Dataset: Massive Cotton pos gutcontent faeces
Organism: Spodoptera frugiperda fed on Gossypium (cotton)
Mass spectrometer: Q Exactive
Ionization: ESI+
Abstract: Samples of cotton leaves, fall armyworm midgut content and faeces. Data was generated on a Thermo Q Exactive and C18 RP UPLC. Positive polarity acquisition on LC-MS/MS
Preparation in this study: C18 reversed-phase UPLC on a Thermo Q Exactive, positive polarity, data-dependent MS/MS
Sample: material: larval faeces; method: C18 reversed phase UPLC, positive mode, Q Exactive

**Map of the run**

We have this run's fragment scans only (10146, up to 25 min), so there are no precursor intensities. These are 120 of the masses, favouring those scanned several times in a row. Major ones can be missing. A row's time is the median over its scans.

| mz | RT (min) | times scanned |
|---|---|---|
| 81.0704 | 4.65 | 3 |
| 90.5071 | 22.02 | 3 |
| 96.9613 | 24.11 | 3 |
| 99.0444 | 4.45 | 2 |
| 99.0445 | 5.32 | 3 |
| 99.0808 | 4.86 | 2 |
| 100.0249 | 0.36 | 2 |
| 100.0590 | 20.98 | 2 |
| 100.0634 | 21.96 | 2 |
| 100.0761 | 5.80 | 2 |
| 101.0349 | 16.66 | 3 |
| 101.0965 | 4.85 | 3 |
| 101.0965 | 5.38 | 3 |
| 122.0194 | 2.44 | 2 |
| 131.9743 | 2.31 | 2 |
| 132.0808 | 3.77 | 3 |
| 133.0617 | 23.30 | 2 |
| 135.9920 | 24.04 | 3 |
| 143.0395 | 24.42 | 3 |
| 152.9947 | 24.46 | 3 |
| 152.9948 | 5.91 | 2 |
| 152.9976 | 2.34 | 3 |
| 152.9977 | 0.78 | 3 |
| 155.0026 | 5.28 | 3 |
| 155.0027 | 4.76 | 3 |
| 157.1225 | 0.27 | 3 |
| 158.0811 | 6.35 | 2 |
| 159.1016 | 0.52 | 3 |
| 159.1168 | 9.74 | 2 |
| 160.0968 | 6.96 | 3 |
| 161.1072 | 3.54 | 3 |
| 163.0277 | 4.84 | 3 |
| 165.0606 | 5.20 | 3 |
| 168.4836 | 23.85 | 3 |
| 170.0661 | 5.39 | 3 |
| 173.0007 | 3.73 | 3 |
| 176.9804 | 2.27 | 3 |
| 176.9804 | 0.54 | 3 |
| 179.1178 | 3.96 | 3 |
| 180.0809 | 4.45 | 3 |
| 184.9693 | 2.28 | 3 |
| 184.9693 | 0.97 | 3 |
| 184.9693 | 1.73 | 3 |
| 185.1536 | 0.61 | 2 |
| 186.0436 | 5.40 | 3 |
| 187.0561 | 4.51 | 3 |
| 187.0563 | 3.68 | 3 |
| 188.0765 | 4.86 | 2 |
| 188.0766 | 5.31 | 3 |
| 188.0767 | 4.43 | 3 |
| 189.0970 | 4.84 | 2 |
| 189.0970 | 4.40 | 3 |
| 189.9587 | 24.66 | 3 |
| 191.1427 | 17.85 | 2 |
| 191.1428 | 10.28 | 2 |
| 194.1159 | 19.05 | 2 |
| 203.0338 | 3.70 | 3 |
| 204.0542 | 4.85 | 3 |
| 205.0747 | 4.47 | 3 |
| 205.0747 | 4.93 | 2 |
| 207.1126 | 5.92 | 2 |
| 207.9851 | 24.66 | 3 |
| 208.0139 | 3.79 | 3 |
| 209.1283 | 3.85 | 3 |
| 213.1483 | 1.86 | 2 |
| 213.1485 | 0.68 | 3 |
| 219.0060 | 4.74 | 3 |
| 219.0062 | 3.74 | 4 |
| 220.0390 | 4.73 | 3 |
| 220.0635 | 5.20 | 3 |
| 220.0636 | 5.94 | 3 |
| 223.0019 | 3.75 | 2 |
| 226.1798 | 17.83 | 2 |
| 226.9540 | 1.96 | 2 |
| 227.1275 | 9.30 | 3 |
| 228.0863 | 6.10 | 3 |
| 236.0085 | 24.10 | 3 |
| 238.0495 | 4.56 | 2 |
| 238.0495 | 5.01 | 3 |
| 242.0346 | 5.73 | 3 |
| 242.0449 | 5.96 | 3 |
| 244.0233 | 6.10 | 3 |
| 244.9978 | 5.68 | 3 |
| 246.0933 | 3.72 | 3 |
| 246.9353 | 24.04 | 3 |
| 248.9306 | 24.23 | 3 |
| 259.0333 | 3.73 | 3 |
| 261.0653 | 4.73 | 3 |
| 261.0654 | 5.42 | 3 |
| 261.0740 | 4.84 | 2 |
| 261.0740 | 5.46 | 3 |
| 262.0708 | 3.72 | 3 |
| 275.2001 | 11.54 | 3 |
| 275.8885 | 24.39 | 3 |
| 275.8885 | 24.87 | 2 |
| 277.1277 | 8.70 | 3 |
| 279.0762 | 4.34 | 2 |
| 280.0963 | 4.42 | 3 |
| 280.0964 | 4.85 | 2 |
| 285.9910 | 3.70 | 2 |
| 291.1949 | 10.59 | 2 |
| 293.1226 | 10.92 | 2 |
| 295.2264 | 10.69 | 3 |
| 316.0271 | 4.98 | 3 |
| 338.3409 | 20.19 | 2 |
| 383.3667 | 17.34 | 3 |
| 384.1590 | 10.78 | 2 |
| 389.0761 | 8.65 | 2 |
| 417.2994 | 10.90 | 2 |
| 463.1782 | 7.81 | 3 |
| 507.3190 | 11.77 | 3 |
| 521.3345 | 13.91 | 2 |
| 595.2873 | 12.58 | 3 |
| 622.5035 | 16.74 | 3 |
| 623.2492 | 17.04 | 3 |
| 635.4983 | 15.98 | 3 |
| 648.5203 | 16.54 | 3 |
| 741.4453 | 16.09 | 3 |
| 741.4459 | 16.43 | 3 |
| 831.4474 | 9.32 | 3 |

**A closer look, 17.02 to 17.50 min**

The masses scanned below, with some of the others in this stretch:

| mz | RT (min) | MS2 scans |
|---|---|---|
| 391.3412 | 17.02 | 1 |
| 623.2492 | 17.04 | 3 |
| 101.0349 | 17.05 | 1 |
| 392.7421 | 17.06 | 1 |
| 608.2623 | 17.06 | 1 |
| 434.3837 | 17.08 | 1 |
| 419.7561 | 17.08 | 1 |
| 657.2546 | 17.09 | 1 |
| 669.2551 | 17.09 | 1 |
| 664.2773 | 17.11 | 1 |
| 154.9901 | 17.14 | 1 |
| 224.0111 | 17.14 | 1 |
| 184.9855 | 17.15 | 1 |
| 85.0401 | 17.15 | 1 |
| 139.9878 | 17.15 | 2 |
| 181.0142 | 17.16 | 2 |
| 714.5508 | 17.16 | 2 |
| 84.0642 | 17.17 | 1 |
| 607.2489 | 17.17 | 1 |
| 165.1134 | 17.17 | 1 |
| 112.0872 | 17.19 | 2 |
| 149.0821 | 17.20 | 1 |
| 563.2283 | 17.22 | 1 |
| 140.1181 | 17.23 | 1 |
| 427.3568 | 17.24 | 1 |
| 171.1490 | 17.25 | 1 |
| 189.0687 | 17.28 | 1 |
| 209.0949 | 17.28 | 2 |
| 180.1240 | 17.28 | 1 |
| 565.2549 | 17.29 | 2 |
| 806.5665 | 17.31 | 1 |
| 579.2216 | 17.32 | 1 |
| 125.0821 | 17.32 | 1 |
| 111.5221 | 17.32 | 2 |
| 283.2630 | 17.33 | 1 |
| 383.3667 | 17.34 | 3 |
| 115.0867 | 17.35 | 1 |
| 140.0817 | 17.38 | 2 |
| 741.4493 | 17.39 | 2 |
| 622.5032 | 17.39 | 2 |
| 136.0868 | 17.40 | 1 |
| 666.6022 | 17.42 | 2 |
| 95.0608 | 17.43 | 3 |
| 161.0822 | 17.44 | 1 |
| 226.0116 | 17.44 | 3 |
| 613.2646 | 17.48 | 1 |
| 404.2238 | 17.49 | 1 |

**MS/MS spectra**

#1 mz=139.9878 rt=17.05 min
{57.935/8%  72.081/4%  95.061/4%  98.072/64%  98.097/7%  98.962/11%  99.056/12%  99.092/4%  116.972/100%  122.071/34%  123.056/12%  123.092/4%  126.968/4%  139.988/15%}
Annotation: Likely inorganic or metal-containing ion. This scan alone may not settle the call.

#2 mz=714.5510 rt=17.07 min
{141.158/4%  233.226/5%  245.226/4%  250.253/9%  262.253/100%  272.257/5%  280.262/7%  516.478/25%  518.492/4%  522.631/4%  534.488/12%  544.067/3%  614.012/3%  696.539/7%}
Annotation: C40H76NO9+; most likely C40H75NO9 as [M+H]+. No structure assigned. Likely class: Sphingolipids.
Peak formulas, by exact mass: 262.253 C18H32N+ | 516.478 C34H62NO2+ | 534.488 C34H64NO3+

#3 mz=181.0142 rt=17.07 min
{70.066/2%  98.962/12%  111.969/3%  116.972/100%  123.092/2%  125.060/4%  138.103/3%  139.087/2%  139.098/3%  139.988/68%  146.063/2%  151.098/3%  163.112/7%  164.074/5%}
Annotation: Likely inorganic or metal-containing ion. This scan alone may not settle the call.

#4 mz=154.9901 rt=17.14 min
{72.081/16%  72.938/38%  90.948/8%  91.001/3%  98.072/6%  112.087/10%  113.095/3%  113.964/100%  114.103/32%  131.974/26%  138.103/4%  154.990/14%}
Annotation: Likely iron adduct ion: FeC4H7N2O+.

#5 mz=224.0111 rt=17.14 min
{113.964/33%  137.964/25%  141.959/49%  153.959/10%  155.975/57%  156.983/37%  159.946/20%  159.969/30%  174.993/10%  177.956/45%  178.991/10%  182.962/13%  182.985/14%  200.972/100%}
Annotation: Likely inorganic or metal-containing ion.

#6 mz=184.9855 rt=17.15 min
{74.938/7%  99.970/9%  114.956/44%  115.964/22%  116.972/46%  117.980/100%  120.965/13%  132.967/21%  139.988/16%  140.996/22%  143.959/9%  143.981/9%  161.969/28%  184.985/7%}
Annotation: Likely inorganic or metal-containing ion.

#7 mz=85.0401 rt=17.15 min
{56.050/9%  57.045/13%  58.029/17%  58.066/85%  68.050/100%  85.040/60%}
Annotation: Mass differences fit HCN to 58.029, CO to 57.045. Fragments with one fitting formula: 58.029 C2H4NO+, 57.045 C2H5N2+.

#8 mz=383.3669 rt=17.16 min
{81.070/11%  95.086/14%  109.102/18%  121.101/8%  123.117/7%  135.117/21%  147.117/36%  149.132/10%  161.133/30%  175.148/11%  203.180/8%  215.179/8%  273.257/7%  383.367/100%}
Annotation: Composition C28H47+; not identified further. Likely class: Steroids and steroid derivatives.
Possible structures (probability): Campesterol, CC(C)C(C)CCC(C)C1CCC2C3CC=C4CC(O)CCC4(C)C3CCC12C as [M+H-H2O]+, p=0.26 | 6alpha-hydroxycampestanol, CC(C)C(C)CCC(C)C1CCC2C3CC(O)C4CC(O)CCC4(C)C3CCC12C as [M+H-2H2O]+, p=0.04 | not listed, p=0.70
Peak formulas, by exact mass: 81.070 C6H9+ | 95.086 C7H11+ | 109.102 C8H13+ | 121.101 C9H13+ | 123.117 C9H15+ | 135.117 C10H15+ | 147.117 C11H15+ | 149.132 C11H17+ | 161.133 C12H17+ | 175.148 C13H19+ | 203.180 C15H23+ | 215.179 C16H23+ | 383.367 C28H47+ (precursor)

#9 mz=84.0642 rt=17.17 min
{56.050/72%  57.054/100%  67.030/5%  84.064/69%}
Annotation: Mass differences fit HCN to 57.054.

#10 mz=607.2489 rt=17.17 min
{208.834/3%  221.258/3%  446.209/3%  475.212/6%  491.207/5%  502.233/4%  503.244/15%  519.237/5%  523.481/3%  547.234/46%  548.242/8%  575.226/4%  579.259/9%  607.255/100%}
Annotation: Tentative formulas, best first: C32H40NaO10+ 0.22.

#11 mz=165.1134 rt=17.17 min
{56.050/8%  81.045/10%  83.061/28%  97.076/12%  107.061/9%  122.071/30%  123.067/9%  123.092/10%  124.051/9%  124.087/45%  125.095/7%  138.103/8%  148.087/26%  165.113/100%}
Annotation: Composition C8H13N4+; not identified further.
Peak formulas, by exact mass: 56.050 C3H6N+ | 81.045 C4H5N2+ | 83.061 C4H7N2+ | 97.076 C5H9N2+ | 107.061 C6H7N2+ | 122.071 C6H8N3+ | 123.067 C5H7N4+ | 123.092 C7H11N2+ | 124.087 C6H10N3+ | 138.103 C7H12N3+ | 148.087 C8H10N3+ | 165.113 C8H13N4+ (precursor)

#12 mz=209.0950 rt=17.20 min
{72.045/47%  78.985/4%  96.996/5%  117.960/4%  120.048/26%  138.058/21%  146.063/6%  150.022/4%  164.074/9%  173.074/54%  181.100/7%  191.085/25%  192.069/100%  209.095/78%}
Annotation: Tentative composition C7H17N2O3S+. This spectrum alone may not be enough to confirm it.
Peak formulas, by exact mass: 72.045 C3H6NO+ | 78.985 CH3O2S+ | 96.996 CH5O3S+ | 120.048 C4H10NOS+ | 138.058 C4H12NO2S+ | 146.063 C6H12NOS+ | 150.022 C4H8NO3S+ | 164.074 C6H14NO2S+ | 173.074 C7H13N2OS+ | 181.100 C6H17N2O2S+ | 191.085 C7H15N2O2S+ | 192.069 C7H14NO3S+ | 209.095 C7H17N2O3S+ (precursor)

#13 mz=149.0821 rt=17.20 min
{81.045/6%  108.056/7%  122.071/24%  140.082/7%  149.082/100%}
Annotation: Composition C7H9N4+; not identified further.
Peak formulas, by exact mass: 81.045 C4H5N2+ | 108.056 C5H6N3+ | 122.071 C6H8N3+ | 149.082 C7H9N4+ (precursor)

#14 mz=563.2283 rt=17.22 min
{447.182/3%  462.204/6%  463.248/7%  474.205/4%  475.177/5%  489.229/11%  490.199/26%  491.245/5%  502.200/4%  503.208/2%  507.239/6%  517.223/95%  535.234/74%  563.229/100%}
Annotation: Mass differences fit CO to 535.234, CH2O2 to 517.223, C2H2O3 to 489.229. Tentative formulas, best first: C32H35O9+ 0.74; C26H41Cl2N2O7+ 0.08. The first would be C32H34O9 as [M+H]+. Assuming C32H35O9+: fragments: 535.234 C31H35O8+, 517.223 C31H33O7+, 507.239 C30H35O7+, 491.245 C30H35O6+, 489.229 C30H33O6+, 475.177 C28H27O7+, 463.248 C29H35O5+.

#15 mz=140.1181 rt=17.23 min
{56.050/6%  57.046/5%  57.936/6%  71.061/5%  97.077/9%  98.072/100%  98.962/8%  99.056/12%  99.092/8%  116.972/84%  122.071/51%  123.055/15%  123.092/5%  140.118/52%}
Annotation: Composition C7H14N3+; not identified further.

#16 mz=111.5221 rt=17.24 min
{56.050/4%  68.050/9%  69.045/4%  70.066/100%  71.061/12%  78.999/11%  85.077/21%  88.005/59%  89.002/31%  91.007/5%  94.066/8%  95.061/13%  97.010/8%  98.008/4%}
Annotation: Not annotated.

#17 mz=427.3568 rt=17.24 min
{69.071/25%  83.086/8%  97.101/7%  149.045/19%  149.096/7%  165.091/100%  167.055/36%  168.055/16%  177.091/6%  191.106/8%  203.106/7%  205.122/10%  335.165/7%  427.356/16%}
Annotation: C29H47O2+; most likely C29H46O2 as [M+H]+. No structure assigned. Likely class: Prenol lipids.
Possible structures for C29H46O2 [M+H]+ (probability): CC(C)=CCCC(C)=CCCC(C)CCCC1(C)CCc2c(C)c(O)c(C)c(C)c2O1, p=0.34 | Cc1c(C)c2c(c(C)c1O)CCC(C)(CCCC(C)CC=CC(C)C=CCC(C)C)O2, p=0.04 | CC(C)=CCCC(C)CCCC(C)=CCCC1(C)CCc2c(C)c(O)c(C)c(C)c2O1 (in silico), p=0.03 | not listed, p=0.59
Peak formulas, by exact mass: 69.071 C5H9+ | 83.086 C6H11+ | 97.101 C7H13+ | 149.096 C10H13O+ | 165.091 C10H13O2+ | 177.091 C11H13O2+ | 191.106 C12H15O2+ | 205.122 C13H17O2+ | 427.356 C29H47O2+ (precursor)

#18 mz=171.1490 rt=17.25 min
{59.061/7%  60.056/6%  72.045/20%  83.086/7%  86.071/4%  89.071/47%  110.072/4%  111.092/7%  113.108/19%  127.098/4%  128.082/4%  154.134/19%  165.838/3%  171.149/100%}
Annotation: [M+H]+ of C9H18N2O; best candidate, uncertain: 3-Cyclohexyl-1,1-dimethylurea, CN(C)C(=O)NC1CCCCC1.
Possible structures for C9H18N2O [M+H]+ (probability): 3-Cyclohexyl-1,1-dimethylurea, CN(C)C(=O)NC1CCCCC1, p=0.66 | not listed, p=0.34
Peak formulas, by exact mass: 59.061 C2H7N2+ | 72.045 C3H6NO+ | 83.086 C6H11+ | 89.071 C3H9N2O+ | 111.092 C6H11N2+ | 113.108 C6H13N2+ | 171.149 C9H19N2O+ (precursor)

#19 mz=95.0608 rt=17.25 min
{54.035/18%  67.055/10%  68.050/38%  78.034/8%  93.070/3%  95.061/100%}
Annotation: Composition C5H7N2+; not identified further. Likely class: Organonitrogen compounds.
Peak formulas, by exact mass: 54.035 C3H4N+ | 68.050 C4H6N+ | 78.034 C5H4N+ | 95.061 C5H7N2+ (precursor)

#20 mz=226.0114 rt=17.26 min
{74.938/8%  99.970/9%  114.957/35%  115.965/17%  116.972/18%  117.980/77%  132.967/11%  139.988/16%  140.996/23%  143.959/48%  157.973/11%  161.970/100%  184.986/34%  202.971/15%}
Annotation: Likely inorganic or metal-containing ion.

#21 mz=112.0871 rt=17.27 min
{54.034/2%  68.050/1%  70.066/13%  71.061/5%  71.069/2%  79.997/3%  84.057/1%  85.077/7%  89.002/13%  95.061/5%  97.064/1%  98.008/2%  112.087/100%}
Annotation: Composition C5H10N3+; not identified further.
Peak formulas, by exact mass: 54.034 C3H4N+ | 68.050 C4H6N+ | 70.066 C4H8N+ | 71.061 C3H7N2+ | 84.057 C3H6N3+ | 85.077 C4H9N2+ | 95.061 C5H7N2+ | 112.087 C5H10N3+ (precursor)

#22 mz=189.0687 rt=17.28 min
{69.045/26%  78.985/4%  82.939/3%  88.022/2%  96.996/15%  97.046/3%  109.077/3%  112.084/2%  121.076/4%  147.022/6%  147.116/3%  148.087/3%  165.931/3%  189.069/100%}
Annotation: Mass differences fit C3H6 to 147.022. Fragments with one fitting formula: 109.077 C6H9N2+, 69.045 C3H5N2+.

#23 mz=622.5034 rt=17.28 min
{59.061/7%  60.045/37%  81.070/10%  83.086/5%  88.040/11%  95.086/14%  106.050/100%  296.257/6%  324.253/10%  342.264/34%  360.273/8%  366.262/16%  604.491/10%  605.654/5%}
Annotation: C37H68NO6+; most likely C37H67NO6 as [M+H]+. No structure assigned.
Peak formulas, by exact mass: 60.045 C2H6NO+ | 81.070 C6H9+ | 83.086 C6H11+ | 88.040 C3H6NO2+ | 95.086 C7H11+ | 106.050 C3H8NO3+ | 342.264 C19H36NO4+

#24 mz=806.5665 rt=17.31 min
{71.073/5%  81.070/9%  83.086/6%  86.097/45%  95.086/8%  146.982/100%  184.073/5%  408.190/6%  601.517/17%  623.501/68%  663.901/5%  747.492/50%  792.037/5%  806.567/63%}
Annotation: C44H82NNaO8P+; most likely C44H82NO8P as [M+Na]+. No structure assigned.
Peak formulas, by exact mass: 81.070 C6H9+ | 83.086 C6H11+ | 86.097 C5H12N+ | 95.086 C7H11+ | 146.982 C2H5NaO4P+ | 601.517 C37H70NaO4+ | 806.567 C44H82NNaO8P+ (precursor)

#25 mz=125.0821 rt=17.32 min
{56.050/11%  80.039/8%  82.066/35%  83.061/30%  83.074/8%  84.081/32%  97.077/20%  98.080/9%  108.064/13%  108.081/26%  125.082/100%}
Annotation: C5H9N4+; most likely C5H8N4 as [M+H]+. No structure assigned.

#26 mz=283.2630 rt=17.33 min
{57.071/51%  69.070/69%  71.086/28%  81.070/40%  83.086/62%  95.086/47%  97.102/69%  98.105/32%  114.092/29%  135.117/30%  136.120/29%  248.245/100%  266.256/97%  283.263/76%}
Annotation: Composition C18H35O2+; not identified further.
Peak formulas, by exact mass: 57.071 C4H9+ | 69.070 C5H9+ | 71.086 C5H11+ | 81.070 C6H9+ | 83.086 C6H11+ | 95.086 C7H11+ | 97.102 C7H13+ | 135.117 C10H15+ | 283.263 C18H35O2+ (precursor)

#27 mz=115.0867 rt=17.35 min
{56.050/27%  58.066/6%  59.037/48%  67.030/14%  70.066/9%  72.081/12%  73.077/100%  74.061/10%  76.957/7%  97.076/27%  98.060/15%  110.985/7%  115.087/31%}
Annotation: C5H11N2O+; most likely C5H10N2O as [M+H]+. No structure assigned.
Peak formulas, by exact mass: 56.050 C3H6N+ | 58.066 C3H8N+ | 67.030 C3H3N2+ | 70.066 C4H8N+ | 72.081 C4H10N+ | 73.077 C3H9N2+ | 74.061 C3H8NO+ | 97.076 C5H9N2+ | 98.060 C5H8NO+ | 115.087 C5H11N2O+ (precursor)

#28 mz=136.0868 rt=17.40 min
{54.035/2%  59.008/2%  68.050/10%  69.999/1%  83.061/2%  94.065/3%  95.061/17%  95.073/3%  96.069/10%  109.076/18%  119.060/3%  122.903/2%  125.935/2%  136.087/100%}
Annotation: Composition C7H10N3+; not identified further.
Peak formulas, by exact mass: 54.035 C3H4N+ | 68.050 C4H6N+ | 83.061 C4H7N2+ | 94.065 C6H8N+ | 95.061 C5H7N2+ | 109.076 C6H9N2+ | 119.060 C7H7N2+ | 136.087 C7H10N3+ (precursor)

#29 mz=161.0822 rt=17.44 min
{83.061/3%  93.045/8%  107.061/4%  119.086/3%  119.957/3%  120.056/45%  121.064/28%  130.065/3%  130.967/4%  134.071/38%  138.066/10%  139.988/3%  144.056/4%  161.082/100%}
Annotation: Composition C8H9N4+; not identified further.
Peak formulas, by exact mass: 83.061 C4H7N2+ | 93.045 C5H5N2+ | 107.061 C6H7N2+ | 120.056 C6H6N3+ | 121.064 C6H7N3+• | 134.071 C7H8N3+ | 144.056 C8H6N3+ | 161.082 C8H9N4+ (precursor)

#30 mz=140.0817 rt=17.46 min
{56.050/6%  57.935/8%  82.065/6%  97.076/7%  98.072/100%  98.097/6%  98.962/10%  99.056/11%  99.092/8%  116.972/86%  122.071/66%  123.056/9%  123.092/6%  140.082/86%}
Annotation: C6H10N3O+; most likely C6H9N3O as [M+H]+. No structure assigned.
Peak formulas, by exact mass: 56.050 C3H6N+ | 82.065 C5H8N+ | 97.076 C5H9N2+ | 98.072 C4H8N3+ | 99.056 C4H7N2O+ | 122.071 C6H8N3+ | 123.056 C6H7N2O+ | 140.082 C6H10N3O+ (precursor)

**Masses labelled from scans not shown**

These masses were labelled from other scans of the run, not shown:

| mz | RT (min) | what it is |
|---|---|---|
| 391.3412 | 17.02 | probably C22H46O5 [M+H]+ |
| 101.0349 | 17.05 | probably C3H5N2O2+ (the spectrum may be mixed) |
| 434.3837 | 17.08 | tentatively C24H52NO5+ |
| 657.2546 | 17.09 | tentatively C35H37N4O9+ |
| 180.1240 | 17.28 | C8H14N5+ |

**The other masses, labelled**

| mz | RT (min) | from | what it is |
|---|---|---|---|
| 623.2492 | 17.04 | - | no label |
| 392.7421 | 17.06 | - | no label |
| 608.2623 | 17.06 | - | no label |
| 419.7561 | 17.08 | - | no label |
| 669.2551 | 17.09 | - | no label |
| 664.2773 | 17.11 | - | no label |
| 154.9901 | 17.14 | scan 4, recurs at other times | probably an iron adduct ion (perhaps background, or a peak's tail) |
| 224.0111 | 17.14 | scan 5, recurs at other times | probably an inorganic or metal-containing ion (perhaps background, or a peak's tail) |
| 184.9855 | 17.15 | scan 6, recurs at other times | probably an inorganic or metal-containing ion (perhaps background, or a peak's tail) |
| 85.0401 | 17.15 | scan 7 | no label |
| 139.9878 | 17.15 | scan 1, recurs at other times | probably an inorganic or metal-containing ion (perhaps background, or a peak's tail) |
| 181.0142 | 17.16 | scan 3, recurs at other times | probably an inorganic or metal-containing ion (perhaps background, or a peak's tail) |
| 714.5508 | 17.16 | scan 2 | probably C40H75NO9 [M+H]+ |
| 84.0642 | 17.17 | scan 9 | no label |
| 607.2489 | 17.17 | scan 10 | no label |
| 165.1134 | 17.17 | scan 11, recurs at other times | C8H13N4+ (perhaps background, or a peak's tail) |
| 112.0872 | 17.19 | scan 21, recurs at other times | C5H10N3+ (perhaps background, or a peak's tail) |
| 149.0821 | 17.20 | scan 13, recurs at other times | C7H9N4+ (perhaps background, or a peak's tail) |
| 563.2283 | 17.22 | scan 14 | no label |
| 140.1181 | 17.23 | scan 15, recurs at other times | probably C7H14N3+ (perhaps background, or a peak's tail) |
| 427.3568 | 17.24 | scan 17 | probably C29H46O2 [M+H]+ |
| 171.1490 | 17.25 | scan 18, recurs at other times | tentatively 3-Cyclohexyl-1,1-dimethylurea, C9H18N2O [M+H]+ (perhaps background, or a peak's tail) |
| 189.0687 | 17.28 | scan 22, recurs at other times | no label (perhaps background, or a peak's tail) |
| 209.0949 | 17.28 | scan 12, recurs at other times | tentatively C7H17N2O3S+ (perhaps background, or a peak's tail) |
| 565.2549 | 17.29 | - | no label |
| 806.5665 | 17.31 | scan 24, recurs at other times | probably C44H82NO8P [M+Na]+ (perhaps background, or a peak's tail) |
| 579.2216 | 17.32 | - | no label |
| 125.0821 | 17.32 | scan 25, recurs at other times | probably C5H8N4 [M+H]+ (perhaps background, or a peak's tail) |
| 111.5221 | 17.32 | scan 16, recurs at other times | no label (perhaps background, or a peak's tail) |
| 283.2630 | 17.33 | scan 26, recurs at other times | C18H35O2+ (perhaps background, or a peak's tail) |
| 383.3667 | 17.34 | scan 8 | C28H47+ |
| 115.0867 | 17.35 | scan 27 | probably C5H10N2O [M+H]+ |
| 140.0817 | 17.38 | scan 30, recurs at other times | probably C6H9N3O [M+H]+ (perhaps background, or a peak's tail) |
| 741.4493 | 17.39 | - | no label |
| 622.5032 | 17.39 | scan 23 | probably C37H67NO6 [M+H]+ |
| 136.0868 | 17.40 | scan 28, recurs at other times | C7H10N3+ (perhaps background, or a peak's tail) |
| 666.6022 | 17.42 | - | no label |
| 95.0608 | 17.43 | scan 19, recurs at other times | C5H7N2+ (perhaps background, or a peak's tail) |
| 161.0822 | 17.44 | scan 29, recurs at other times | C8H9N4+ (perhaps background, or a peak's tail) |
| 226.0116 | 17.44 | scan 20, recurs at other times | probably an inorganic or metal-containing ion (perhaps background, or a peak's tail) |
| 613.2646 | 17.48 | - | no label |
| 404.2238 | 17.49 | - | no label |